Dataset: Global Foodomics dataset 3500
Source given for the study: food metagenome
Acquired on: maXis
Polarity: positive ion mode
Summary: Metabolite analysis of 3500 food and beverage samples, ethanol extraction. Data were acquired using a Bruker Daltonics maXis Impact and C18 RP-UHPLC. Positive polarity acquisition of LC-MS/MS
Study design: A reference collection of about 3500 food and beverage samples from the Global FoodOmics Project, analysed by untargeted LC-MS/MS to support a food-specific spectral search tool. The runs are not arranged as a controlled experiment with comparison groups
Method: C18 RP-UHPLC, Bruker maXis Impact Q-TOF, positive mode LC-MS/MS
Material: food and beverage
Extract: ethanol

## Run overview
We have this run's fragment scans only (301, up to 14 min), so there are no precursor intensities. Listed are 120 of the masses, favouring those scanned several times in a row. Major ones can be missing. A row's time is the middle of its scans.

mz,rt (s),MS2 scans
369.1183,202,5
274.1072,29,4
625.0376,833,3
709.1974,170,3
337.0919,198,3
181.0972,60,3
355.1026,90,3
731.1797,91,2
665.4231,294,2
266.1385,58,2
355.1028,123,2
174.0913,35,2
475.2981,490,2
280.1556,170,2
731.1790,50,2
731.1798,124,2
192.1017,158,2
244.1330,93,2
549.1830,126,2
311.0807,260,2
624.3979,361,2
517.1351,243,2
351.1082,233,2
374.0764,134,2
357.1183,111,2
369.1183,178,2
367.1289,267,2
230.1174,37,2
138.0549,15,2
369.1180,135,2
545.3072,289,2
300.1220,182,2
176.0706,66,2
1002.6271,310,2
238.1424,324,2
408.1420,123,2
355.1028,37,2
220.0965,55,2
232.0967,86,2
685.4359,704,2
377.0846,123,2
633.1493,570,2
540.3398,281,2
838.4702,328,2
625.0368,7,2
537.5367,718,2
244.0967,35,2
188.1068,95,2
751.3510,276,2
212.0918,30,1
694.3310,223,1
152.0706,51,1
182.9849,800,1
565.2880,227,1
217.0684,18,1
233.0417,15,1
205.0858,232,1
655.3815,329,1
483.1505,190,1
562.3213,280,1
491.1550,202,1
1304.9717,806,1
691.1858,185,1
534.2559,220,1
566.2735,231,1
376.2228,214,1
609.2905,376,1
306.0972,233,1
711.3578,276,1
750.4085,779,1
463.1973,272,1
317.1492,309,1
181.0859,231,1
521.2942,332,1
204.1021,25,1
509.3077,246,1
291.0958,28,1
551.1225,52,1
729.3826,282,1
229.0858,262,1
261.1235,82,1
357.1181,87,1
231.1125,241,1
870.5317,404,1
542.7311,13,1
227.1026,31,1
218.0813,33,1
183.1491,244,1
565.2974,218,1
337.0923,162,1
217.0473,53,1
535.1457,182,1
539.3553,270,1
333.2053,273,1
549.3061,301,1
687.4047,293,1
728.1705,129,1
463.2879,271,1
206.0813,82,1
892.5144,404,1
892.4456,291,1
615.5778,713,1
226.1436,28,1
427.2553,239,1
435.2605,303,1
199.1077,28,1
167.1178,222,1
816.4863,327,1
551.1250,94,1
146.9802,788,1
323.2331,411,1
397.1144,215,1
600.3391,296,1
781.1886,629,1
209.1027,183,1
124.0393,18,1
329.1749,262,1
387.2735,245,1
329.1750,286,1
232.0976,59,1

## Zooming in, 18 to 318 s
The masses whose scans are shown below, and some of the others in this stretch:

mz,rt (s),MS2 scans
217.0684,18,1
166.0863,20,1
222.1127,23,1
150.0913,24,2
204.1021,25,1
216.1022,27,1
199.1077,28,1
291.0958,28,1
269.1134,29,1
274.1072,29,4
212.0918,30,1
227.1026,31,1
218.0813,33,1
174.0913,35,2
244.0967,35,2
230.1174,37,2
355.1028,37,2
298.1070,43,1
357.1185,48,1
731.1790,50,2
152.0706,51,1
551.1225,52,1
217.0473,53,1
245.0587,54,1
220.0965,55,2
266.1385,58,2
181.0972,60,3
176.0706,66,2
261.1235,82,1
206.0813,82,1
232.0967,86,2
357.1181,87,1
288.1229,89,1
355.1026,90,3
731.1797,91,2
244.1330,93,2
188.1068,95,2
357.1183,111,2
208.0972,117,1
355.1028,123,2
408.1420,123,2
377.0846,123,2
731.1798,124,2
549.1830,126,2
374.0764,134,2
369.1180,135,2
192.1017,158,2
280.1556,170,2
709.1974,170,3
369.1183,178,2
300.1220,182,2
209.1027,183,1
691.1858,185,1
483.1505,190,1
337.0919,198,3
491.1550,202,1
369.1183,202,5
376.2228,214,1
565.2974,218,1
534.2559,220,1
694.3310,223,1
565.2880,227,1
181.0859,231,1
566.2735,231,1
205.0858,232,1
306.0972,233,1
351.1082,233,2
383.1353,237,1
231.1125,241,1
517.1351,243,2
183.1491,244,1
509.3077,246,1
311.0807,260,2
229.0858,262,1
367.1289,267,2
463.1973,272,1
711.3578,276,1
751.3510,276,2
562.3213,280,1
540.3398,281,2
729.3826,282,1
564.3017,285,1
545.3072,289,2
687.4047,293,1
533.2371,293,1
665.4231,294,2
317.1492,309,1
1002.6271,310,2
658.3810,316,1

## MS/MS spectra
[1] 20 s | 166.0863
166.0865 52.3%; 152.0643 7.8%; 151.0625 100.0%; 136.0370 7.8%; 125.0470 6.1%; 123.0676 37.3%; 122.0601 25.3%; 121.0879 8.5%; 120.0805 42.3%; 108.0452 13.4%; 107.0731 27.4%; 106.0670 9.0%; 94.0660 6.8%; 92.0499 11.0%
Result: C9H12NO2+; most likely C9H11NO2 as [M+H]+. No structure assigned.
Peaks: 166.0865 C9H12NO2+ precursor; 151.0625 C8H9NO2+•; 123.0676 C7H9NO+•; 122.0601 C7H8NO+ (C2H4O lost); 120.0805 C8H10N+ (CH2O2 lost); 108.0452 C6H6NO+ (C3H6O lost); 107.0731 C7H9N+•; 94.0660 C6H8N+ (C3H4O2 lost); 92.0499 C6H6N+ (C3H6O2 lost)

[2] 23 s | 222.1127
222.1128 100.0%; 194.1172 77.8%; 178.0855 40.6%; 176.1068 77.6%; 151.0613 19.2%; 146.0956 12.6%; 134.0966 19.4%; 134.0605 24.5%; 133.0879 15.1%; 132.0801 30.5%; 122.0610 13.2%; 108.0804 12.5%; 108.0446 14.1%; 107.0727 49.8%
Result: C12H16NO3+; most likely C12H15NO3 as [M+H]+. No structure assigned.
Peaks: 222.1128 C12H16NO3+ precursor; 194.1172 C11H16NO2+ (CO lost); 178.0855 C10H12NO2+ (C2H4O lost); 176.1068 C11H14NO+ (CH2O2 lost); 146.0956 C10H12N+ (C2H4O3 lost); 134.0966 C9H12N+ (C3H4O3 lost); 134.0605 C8H8NO+ (C4H8O2 lost); 132.0801 C9H10N+ (C3H6O3 lost); 122.0610 C7H8NO+; 108.0804 C7H10N+; 108.0446 C6H6NO+; 107.0727 C7H9N+•

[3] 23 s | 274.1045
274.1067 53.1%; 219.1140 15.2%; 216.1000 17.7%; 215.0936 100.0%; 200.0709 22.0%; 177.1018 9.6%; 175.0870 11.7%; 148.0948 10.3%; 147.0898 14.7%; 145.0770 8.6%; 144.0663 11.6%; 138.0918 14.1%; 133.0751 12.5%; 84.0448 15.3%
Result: Best ion formula, uncertain: C15H16NO4+.
Peaks: 274.1067 C15H16NO4+ precursor; 215.0936 C13H13NO2+•; 200.0709 C12H10NO2+ (C3H6O2 lost); 144.0663 C6H10NO3+; 138.0918 C8H12NO+; 84.0448 C4H6NO+

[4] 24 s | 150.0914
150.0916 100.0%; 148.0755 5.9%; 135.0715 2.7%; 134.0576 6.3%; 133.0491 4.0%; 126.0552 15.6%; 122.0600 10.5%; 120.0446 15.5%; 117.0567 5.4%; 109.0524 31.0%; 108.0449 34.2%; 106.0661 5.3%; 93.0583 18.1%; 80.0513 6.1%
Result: Composition C9H12NO+; not identified further.
Peaks: 150.0916 C9H12NO+ precursor; 122.0600 C7H8NO+ (C2H4 lost); 120.0446 C7H6NO+ (C2H6 lost); 117.0567 C8H7N+•; 109.0524 C6H7NO+•; 108.0449 C6H6NO+ (C3H6 lost); 106.0661 C7H8N+ (C2H4O lost); 93.0583 C6H7N+•

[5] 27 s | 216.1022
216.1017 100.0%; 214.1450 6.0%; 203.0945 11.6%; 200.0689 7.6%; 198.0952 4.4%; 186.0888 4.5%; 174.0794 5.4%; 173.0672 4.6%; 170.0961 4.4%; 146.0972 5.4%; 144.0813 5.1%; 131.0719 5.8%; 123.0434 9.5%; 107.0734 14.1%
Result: Composition C13H14NO2+; not identified further.
Peaks: 216.1017 C13H14NO2+ precursor; 203.0945 C12H13NO2+•; 170.0961 C12H12N+ (CH2O2 lost); 146.0972 C10H12N+ (C3H2O2 lost); 144.0813 C10H10N+ (C3H4O2 lost); 123.0434 C7H7O2+ (C6H7N lost); 107.0734 C7H9N+•

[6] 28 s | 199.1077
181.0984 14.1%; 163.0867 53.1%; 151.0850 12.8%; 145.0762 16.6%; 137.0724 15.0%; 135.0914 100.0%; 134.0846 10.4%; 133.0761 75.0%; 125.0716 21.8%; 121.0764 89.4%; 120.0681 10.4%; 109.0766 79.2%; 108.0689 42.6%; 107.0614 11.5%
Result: C9H15N2O3+; most likely C9H14N2O3 as [M+H]+. No structure assigned.
Chance of each structure for C9H14N2O3 [M+H]+: 2-Methyl-3-(2',3',4'-trihydroxybutyl)pyrazine, Cc1nccnc1CC(O)C(O)CO 0.36; 4-(6-methylpyrazin-2-yl)butane-1,2,3-triol, Cc1cncc(CC(O)C(O)CO)n1 0.17; other 0.47
Peaks: 163.0867 C9H11N2O+ (2 H2O lost); 145.0762 C9H9N2+ (3 H2O lost); 135.0914 C8H11N2+ (CH2O2 + H2O lost); 134.0846 C8H10N2+•; 133.0761 C8H9N2+; 125.0716 C6H9N2O+ (C3H6O2 lost); 121.0764 C7H9N2+ (C2H6O3 lost); 120.0681 C7H8N2+•; 109.0766 C6H9N2+ (C3H6O3 lost); 108.0689 C6H8N2+•

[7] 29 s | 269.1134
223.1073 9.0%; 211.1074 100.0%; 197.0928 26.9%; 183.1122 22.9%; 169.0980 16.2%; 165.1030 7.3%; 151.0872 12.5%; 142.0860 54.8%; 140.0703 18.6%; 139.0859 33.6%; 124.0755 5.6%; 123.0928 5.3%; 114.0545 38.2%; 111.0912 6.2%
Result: Best ion formula, uncertain: C12H17N2O5+.
Peaks: 223.1073 C11H15N2O3+ (CH2O2 lost); 211.1074 C10H15N2O3+ (C2H2O2 lost); 197.0928 C9H13N2O3+ (C3H4O2 lost); 183.1122 C9H15N2O2+ (C3H2O3 lost); 169.0980 C8H13N2O2+; 165.1030 C9H13N2O+; 151.0872 C8H11N2O+; 142.0860 C7H12NO2+; 140.0703 C7H10NO2+; 139.0859 C7H11N2O+; 124.0755 C7H10NO+; 114.0545 C5H8NO2+; 111.0912 C6H11N2+

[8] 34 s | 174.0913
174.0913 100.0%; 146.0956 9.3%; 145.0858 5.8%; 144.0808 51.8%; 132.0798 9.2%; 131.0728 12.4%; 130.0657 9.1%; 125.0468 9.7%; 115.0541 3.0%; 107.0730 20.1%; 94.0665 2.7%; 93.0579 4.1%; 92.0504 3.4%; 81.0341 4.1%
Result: Composition C11H12NO+; not identified further.
Peaks: 174.0913 C11H12NO+ precursor; 146.0956 C10H12N+ (CO lost); 144.0808 C10H10N+ (CH2O lost); 131.0728 C9H9N+•; 130.0657 C9H8N+ (C2H4O lost); 115.0541 C9H7+ (C2H5NO lost); 107.0730 C7H9N+•; 92.0504 C6H6N+ (C5H6O lost); 81.0341 C5H5O+ (C6H7N lost)

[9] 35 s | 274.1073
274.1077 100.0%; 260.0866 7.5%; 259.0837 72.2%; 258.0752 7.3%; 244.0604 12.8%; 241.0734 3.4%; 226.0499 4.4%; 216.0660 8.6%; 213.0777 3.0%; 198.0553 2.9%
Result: C15H16NO4+; most likely C15H15NO4 as [M+H]+. No structure assigned.
Peaks: 274.1077 C15H16NO4+ precursor; 259.0837 C14H13NO4+•; 258.0752 C14H12NO4+ (CH4 lost); 244.0604 C13H10NO4+ (C2H6 lost); 226.0499 C13H8NO3+; 216.0660 C12H10NO3+ (C3H6O lost); 198.0553 C12H8NO2+ (C3H8O2 lost)

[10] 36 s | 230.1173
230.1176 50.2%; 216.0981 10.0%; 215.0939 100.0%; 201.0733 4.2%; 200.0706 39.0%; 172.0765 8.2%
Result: C14H16NO2+; most likely C14H15NO2 as [M+H]+. No structure assigned.
Peaks: 230.1176 C14H16NO2+ precursor; 215.0939 C13H13NO2+•; 200.0706 C12H10NO2+ (C2H6 lost); 172.0765 C11H10NO+ (C3H6O lost)

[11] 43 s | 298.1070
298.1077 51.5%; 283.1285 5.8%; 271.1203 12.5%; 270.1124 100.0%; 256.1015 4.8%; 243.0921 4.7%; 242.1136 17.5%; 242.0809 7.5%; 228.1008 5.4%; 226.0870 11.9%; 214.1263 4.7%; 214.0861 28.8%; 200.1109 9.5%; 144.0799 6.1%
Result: Likely metal adduct ion.

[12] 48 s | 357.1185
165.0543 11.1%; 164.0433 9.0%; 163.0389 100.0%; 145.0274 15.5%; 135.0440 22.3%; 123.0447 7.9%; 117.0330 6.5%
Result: C16H21O9+; most likely C16H20O9 as [M+H]+. No structure assigned.
Peaks: 165.0543 C9H9O3+; 163.0389 C9H7O3+; 135.0440 C8H7O2+; 123.0447 C7H7O2+; 117.0330 C8H5O+

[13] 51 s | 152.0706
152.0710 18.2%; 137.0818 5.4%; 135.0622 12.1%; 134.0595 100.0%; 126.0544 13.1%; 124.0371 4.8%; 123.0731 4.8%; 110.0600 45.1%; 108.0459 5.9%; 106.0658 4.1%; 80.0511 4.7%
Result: C8H10NO2+; most likely C8H9NO2 as [M+H]+. No structure assigned.
Peaks: 152.0710 C8H10NO2+ precursor; 134.0595 C8H8NO+ (H2O lost); 126.0544 C6H8NO2+ (C2H2 lost); 110.0600 C6H8NO+ (C2H2O lost); 106.0658 C7H8N+ (CH2O2 lost)

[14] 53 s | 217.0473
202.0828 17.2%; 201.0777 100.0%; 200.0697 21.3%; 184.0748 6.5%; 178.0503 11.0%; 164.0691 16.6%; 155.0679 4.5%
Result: Best ion formula, uncertain: C10H10NaO4+. Another ion of the same compound would help confirm this. Much of the strong signal is not assigned to this ion.

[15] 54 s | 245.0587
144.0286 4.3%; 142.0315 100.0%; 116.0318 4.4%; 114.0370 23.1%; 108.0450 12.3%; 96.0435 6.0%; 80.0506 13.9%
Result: C9H13N2O4S+; most likely C9H12N2O4S as [M+H]+. No structure assigned. Class: Carboxylic acids and derivatives.
Chance of each structure for C9H12N2O4S [M+H]+: O=C(O)CNC(=O)C1CSC2CCC(=O)N21 (in silico) 0.10; O=C(O)CNC(=O)C12CCC(=O)N1CCS2 (in silico) 0.05; other 0.85
Peaks: 144.0286 C5H6NO4+; 142.0315 C6H8NOS+; 114.0370 C5H8NS+; 108.0450 C6H6NO+; 96.0435 C5H6NO+

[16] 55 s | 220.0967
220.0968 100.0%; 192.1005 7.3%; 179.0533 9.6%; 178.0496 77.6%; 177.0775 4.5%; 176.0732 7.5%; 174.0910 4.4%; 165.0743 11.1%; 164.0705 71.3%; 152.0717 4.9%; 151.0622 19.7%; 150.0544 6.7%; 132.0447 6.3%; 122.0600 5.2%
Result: Composition C12H14NO3+; not identified further.
Peaks: 220.0968 C12H14NO3+ precursor; 178.0496 C9H8NO3+ (C3H6 lost); 174.0910 C11H12NO+ (CH2O2 lost); 164.0705 C9H10NO2+ (C3H4O lost); 151.0622 C8H9NO2+•; 150.0544 C8H8NO2+ (C4H6O lost); 132.0447 C8H6NO+ (C4H8O2 lost); 122.0600 C7H8NO+ (C5H6O2 lost)

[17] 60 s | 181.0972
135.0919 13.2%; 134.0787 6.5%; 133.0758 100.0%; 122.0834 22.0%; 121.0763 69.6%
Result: Composition C9H13N2O2+; not identified further.
Peaks: 135.0919 C8H11N2+ (CH2O2 lost); 133.0758 C8H9N2+ (CH4O2 lost); 122.0834 C7H10N2+•; 121.0763 C7H9N2+ (C2H4O2 lost)

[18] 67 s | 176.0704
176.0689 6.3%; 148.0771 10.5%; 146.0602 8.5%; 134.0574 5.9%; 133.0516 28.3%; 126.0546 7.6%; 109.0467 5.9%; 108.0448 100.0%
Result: C10H10NO2+; most likely C10H9NO2 as [M+H]+. No structure assigned.
Chance of each structure for C10H9NO2 [M+H]+: Oc1ccc(Cc2ccco2)nc1 (in silico) 0.17; other 0.83
Peaks: 176.0689 C10H10NO2+ precursor; 146.0602 C9H8NO+ (CH2O lost); 133.0516 C8H7NO+•; 126.0546 C6H8NO2+ (C4H2 lost); 108.0448 C6H6NO+ (C4H4O lost)

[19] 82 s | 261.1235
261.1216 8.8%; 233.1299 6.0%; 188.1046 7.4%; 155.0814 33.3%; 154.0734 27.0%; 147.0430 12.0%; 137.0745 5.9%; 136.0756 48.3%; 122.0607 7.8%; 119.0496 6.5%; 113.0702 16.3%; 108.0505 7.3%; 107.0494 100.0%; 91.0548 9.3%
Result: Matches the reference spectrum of cyclo(tyrosyl-prolyl). Formula C14H16N2O3, ion [M+H]+, structure C1CCC2C(O)=NC(Cc3ccc(O)cc3)C(=O)N12.
Peaks: 155.0814 C7H11N2O2+; 154.0734 C7H10N2O2+•; 136.0756 C8H10NO+ tyrosine immonium; 119.0496 C8H7O+; 113.0702 C5H9N2O+; 107.0494 C7H7O+ hydroxybenzyl; 91.0548 C7H7+ benzyl/tropylium

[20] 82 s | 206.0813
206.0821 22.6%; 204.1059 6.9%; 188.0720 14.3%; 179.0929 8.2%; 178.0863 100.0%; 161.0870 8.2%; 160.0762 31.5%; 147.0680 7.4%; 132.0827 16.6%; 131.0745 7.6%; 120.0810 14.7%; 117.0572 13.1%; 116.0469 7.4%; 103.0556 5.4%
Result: C11H12NO3+; most likely C11H11NO3 as [M+H]+. No structure assigned.
Peaks: 206.0821 C11H12NO3+ precursor; 178.0863 C10H12NO2+ (CO lost); 160.0762 C10H10NO+ (CH2O2 lost); 120.0810 C8H10N+ (C3H2O3 lost); 117.0572 C8H7N+•

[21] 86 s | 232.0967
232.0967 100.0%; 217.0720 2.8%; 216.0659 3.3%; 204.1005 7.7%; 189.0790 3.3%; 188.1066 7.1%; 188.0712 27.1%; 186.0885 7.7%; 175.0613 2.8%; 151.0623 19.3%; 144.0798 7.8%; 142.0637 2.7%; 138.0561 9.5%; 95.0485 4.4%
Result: Composition C13H14NO3+; not identified further.
Peaks: 232.0967 C13H14NO3+ precursor; 216.0659 C12H10NO3+ (CH4 lost); 189.0790 C11H11NO2+•; 188.1066 C12H14NO+ (CO2 lost); 188.0712 C11H10NO2+ (C2H4O lost); 151.0623 C8H9NO2+•; 144.0798 C10H10N+ (C3H4O3 lost); 95.0485 C6H7O+

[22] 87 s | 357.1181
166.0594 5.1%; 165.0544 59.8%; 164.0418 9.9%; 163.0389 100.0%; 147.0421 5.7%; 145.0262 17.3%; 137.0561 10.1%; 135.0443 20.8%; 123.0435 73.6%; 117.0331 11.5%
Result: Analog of 1,3,5-trihydroxy-4-[(E)-3-(3-hydroxy-4-methoxyphenyl)prop-2-enoyl]oxycyclohexane-1-carboxylic acid (COc1ccc(C=CC(=O)OC2C(O)CC(O)(C(=O)O)CC2O)cc1O); mass difference -12.0000, -C. Likely C16H20O9, observed as [M+H]+. The link is tentative.
Peaks: 165.0544 C9H9O3+; 163.0389 C9H7O3+; 135.0443 C8H7O2+; 123.0435 C7H7O2+; 117.0331 C8H5O+

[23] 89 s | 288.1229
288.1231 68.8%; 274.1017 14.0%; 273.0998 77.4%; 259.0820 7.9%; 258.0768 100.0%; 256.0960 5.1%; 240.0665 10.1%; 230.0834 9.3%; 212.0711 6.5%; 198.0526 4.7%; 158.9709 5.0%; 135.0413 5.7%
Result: C16H18NO4+; most likely C16H17NO4 as [M+H]+. No structure assigned.
Chance of each structure for C16H17NO4 [M+H]+: 1,2,7,8-tetramethoxy-9H-carbazole, COc1ccc2c([nH]c3c(OC)c(OC)ccc32)c1OC 0.09; 1,5,6,7-tetramethoxy-9H-carbazole, COc1cc2[nH]c3c(OC)cccc3c2c(OC)c1OC 0.07; 1,2,3,4-tetramethoxy-9H-carbazole, COc1c(OC)c(OC)c2c([nH]c3ccccc32)c1OC 0.07; 1,2,3,8-tetramethoxy-9H-carbazole, COc1cc2c([nH]c3c(OC)cccc32)c(OC)c1OC 0.05; 1,2,4,8-tetramethoxy-9H-carbazole, COc1cc(OC)c2c([nH]c3c(OC)cccc32)c1OC 0.05; other 0.67
Peaks: 288.1231 C16H18NO4+ precursor; 273.0998 C15H15NO4+•; 258.0768 C14H12NO4+ (C2H6 lost); 256.0960 C15H14NO3+ (CH4O lost); 240.0665 C14H10NO3+; 212.0711 C13H10NO2+ (C3H8O2 lost)

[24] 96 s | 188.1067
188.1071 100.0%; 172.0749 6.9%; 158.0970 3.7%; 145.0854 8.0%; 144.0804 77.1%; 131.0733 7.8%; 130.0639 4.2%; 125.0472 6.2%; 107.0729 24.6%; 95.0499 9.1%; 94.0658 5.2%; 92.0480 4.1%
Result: Composition C12H14NO+; not identified further.
Peaks: 188.1071 C12H14NO+ precursor; 172.0749 C11H10NO+ (CH4 lost); 158.0970 C11H12N+ (CH2O lost); 144.0804 C10H10N+ (C2H4O lost); 131.0733 C9H9N+•; 107.0729 C7H9N+•; 95.0499 C6H7O+ (C6H7N lost); 94.0658 C6H8N+ (C6H6O lost)

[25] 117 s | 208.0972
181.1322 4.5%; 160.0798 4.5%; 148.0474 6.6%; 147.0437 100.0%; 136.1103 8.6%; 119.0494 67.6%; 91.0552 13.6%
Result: Composition C11H14NO3+; not identified further. Class: Cinnamic acids and derivatives.
Peaks: 147.0437 C9H7O2+ (C2H7NO lost); 119.0494 C8H7O+ (C3H7NO2 lost); 91.0552 C7H7+

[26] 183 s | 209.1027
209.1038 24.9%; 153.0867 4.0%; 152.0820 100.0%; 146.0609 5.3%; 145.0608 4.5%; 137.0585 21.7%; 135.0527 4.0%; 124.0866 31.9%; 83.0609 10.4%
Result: Tentatively 8-methylcaffeine, Cc1nc2c(c(=O)n(C)c(=O)n2C)n1C (C9H12N4O2, [M+H]+). Class: Imidazopyrimidines.
Chance of each structure for C9H12N4O2 [M+H]+: 8-methylcaffeine, Cc1nc2c(c(=O)n(C)c(=O)n2C)n1C 0.65; other 0.35
Peaks: 209.1038 C9H13N4O2+ precursor; 152.0820 C7H10N3O+ (C2H3NO lost); 137.0585 C6H7N3O+•; 124.0866 C6H10N3+ (C3H3NO2 lost); 83.0609 C4H7N2+

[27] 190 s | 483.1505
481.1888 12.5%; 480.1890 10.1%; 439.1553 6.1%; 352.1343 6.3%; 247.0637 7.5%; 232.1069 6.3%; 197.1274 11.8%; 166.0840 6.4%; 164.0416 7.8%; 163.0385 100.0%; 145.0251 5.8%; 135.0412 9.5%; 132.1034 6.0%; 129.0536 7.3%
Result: Best ion formula, uncertain: C22H27O12+. This scan alone may not settle the call.
Peaks: 163.0385 C9H7O3+

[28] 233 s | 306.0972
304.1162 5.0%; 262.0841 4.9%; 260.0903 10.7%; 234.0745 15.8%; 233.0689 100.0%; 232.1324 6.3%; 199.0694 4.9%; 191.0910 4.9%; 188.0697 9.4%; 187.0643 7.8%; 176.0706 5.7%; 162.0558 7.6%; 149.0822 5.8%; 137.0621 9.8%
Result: Best ion formula, uncertain: C15H16NO6+. This scan alone may not settle the call.
Chance of each structure for C15H15NO6 [M+H]+: CCC(=O)Oc1ccc(CC(=NO)c2ccc(O)cc2O)o1 0.10; CCC(=O)Oc1ccc(C=C(NO)c2ccc(O)cc2O)o1 0.07; other 0.83
Peaks: 233.0689 C12H11NO4+•; 188.0697 C11H10NO2+; 176.0706 C10H10NO2+; 162.0558 C9H8NO2+

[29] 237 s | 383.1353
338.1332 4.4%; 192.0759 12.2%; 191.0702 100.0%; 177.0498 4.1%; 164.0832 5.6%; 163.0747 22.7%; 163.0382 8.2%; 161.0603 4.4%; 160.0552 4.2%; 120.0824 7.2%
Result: Best ion formula, uncertain: C18H23O9+. This scan alone may not settle the call.
Chance of each structure for C18H22O9 [M+H]+: Ethyl chlorogenate, CCOC(=O)C1(O)CC(O)C(O)C(OC(=O)C=Cc2ccc(O)c(O)c2)C1 0.24; Ethyl 4-O-caffeoylquinate, CCOC(=O)C1(O)CC(O)C(OC(=O)C=Cc2ccc(O)c(O)c2)C(O)C1 0.03; other 0.73
Peaks: 191.0702 C11H11O3+; 163.0747 C10H11O2+; 163.0382 C9H7O3+; 161.0603 C10H9O2+

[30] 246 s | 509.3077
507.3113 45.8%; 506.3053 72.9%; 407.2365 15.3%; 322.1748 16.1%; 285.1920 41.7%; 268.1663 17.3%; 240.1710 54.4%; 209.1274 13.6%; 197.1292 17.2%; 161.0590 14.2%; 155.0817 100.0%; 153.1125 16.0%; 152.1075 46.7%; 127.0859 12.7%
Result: Fragments with one fitting formula: 155.0817 C7H11N2O2+, 152.1075 C9H14NO+. No formula scored well. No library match.

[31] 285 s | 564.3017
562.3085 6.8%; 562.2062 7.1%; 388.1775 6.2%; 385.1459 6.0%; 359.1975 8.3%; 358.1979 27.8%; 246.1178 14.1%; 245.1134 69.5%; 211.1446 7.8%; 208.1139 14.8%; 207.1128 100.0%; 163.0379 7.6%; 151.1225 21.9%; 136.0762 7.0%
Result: Fragments with one fitting formula: 151.1225 C9H15N2+, 136.0762 C8H10NO+. No formula scored well. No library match.

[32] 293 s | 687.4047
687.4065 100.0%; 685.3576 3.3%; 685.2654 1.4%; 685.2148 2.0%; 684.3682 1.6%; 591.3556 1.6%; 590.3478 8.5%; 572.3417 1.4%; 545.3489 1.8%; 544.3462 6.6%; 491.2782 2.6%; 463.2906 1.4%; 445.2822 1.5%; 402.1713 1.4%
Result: Composition C33H56N6NaO8+; not identified further. Another ion of the same compound would help confirm this.

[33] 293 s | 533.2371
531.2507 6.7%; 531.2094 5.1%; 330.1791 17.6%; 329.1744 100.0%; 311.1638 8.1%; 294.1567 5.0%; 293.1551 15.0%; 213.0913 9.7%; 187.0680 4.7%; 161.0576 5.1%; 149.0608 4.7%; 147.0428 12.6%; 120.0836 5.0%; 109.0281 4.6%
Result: Best ion formula, uncertain: C28H37O10+. This scan alone may not settle the call.
Peaks: 329.1744 C20H25O4+; 311.1638 C20H23O3+; 213.0913 C14H13O2+; 149.0608 C9H9O2+; 109.0281 C6H5O2+

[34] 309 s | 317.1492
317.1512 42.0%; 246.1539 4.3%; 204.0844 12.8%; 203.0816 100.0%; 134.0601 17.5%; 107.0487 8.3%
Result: Candidate ion formulas, none certain: C17H21N2O4+, score 0.79. The first would be C17H20N2O4 as [M+H]+. If C17H21N2O4+: assigned ions: 203.0816 C11H11N2O2+, 134.0601 C8H8NO+, 107.0487 C7H7O+. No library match.

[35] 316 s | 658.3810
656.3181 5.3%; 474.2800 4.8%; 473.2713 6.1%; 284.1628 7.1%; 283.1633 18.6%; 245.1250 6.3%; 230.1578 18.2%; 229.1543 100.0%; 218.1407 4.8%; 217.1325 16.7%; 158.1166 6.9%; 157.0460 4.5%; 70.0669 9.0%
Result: C34H52N5O8+; most likely C34H51N5O8 as [M+H]+. No structure assigned.
Peaks: 474.2800 C22H40N3O8+; 245.1250 C9H17N4O4+; 229.1543 C11H21N2O3+; 218.1407 C11H16N5+; 217.1325 C11H15N5+•; 157.0460 C2H9N2O6+

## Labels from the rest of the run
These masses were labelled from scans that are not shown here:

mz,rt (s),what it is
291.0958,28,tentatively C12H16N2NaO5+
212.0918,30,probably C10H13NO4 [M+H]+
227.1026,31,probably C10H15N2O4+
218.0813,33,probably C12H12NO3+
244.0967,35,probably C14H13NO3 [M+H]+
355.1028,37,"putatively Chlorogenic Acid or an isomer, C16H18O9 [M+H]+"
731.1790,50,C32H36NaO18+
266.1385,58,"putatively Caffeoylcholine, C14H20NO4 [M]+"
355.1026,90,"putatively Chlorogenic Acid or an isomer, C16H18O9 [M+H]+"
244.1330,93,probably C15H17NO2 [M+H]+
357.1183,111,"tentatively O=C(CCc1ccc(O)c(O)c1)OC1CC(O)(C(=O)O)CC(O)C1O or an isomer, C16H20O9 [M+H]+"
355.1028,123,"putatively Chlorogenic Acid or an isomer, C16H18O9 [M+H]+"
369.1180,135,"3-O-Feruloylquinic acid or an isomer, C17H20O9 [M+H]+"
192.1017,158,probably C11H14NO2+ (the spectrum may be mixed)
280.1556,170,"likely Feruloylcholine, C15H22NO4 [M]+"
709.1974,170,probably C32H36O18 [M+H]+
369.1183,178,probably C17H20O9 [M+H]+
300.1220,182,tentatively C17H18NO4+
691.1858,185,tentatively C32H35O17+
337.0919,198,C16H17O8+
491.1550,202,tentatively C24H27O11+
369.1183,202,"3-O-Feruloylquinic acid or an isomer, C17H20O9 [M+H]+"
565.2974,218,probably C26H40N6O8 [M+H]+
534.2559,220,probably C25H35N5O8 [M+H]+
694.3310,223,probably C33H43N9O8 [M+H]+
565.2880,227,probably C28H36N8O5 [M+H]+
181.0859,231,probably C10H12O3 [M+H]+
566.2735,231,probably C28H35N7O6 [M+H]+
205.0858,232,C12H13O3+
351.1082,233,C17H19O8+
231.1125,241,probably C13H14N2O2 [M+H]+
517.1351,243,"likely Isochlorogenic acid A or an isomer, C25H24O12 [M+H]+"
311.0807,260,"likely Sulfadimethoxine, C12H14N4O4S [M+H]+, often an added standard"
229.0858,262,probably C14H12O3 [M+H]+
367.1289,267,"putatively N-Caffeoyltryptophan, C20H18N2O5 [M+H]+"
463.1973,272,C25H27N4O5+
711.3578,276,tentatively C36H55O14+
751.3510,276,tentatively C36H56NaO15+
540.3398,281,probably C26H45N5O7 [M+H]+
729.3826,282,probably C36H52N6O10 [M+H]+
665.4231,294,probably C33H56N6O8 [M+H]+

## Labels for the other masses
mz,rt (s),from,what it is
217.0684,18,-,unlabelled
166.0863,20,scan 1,probably C9H11NO2 [M+H]+
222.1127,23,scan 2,probably C12H15NO3 [M+H]+
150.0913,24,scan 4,C9H12NO+
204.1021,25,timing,probably [M+H-H2O]+ of the molecule that gives 222.1127 (C12H15NO3)
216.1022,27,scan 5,C13H14NO2+
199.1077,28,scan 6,probably C9H14N2O3 [M+H]+
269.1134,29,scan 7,tentatively C12H17N2O5+
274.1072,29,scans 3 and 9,probably C15H15NO4 [M+H]+
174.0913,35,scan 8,C11H12NO+
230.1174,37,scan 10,probably C14H15NO2 [M+H]+
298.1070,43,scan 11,probably a metal adduct ion
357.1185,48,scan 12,probably C16H20O9 [M+H]+
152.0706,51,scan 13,probably C8H9NO2 [M+H]+
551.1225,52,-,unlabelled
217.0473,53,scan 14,tentatively C10H10NaO4+ (the spectrum may be mixed)
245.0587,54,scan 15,probably C9H12N2O4S [M+H]+
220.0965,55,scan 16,C12H14NO3+
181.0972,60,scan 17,C9H13N2O2+
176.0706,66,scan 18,probably C10H9NO2 [M+H]+
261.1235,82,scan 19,"putatively cyclo(tyrosyl-prolyl), C14H16N2O3 [M+H]+"
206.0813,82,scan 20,probably C11H11NO3 [M+H]+
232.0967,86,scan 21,C13H14NO3+
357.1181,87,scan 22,probably C16H20O9 [M+H]+
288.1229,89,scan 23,probably C16H17NO4 [M+H]+
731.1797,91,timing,probably [2M+Na]+ of the molecule that gives 355.1026 (putatively Chlorogenic Acid or an isomer)
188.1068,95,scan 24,C12H14NO+
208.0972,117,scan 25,C11H14NO3+
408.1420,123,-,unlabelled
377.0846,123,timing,probably [M+Na]+ of the molecule that gives 355.1028 (putatively Chlorogenic Acid or an isomer)
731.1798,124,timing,probably [2M+Na]+ of the molecule that gives 355.1028 (putatively Chlorogenic Acid or an isomer)
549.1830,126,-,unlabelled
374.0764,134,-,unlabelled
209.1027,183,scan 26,"tentatively 8-methylcaffeine, C9H12N4O2 [M+H]+"
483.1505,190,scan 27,tentatively C22H27O12+
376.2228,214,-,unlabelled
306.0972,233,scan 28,tentatively C15H16NO6+
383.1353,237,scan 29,tentatively C18H23O9+
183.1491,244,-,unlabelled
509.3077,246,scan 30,unlabelled
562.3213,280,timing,probably [M+Na]+ of the molecule that gives 540.3398 (C26H45N5O7)
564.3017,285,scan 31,unlabelled
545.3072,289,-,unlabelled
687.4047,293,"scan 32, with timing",probably [M+Na]+ of the molecule that gives 665.4231 (C33H56N6O8)
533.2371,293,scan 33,tentatively C28H37O10+
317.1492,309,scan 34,unlabelled
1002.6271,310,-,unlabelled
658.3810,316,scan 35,probably C34H51N5O8 [M+H]+

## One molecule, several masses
- At 23 s, 2 masses probably come from one molecule, C12H15NO3: 222.1127 [M+H]+ and 204.1021 [M+H-H2O]+.
- At 90 s, 2 masses probably come from one molecule, putatively Chlorogenic Acid or an isomer (C16H18O9): 355.1026 [M+H]+ and 731.1797 [2M+Na]+.
- At 123 s, 3 masses probably come from one molecule, putatively Chlorogenic Acid or an isomer (C16H18O9): 355.1028 [M+H]+, 377.0846 [M+Na]+ and 731.1798 [2M+Na]+.
- At 281 s, 2 masses probably come from one molecule, C26H45N5O7: 540.3398 [M+H]+ and 562.3213 [M+Na]+.
- At 294 s, 2 masses probably come from one molecule, C33H56N6O8: 665.4231 [M+H]+ and 687.4047 [M+Na]+.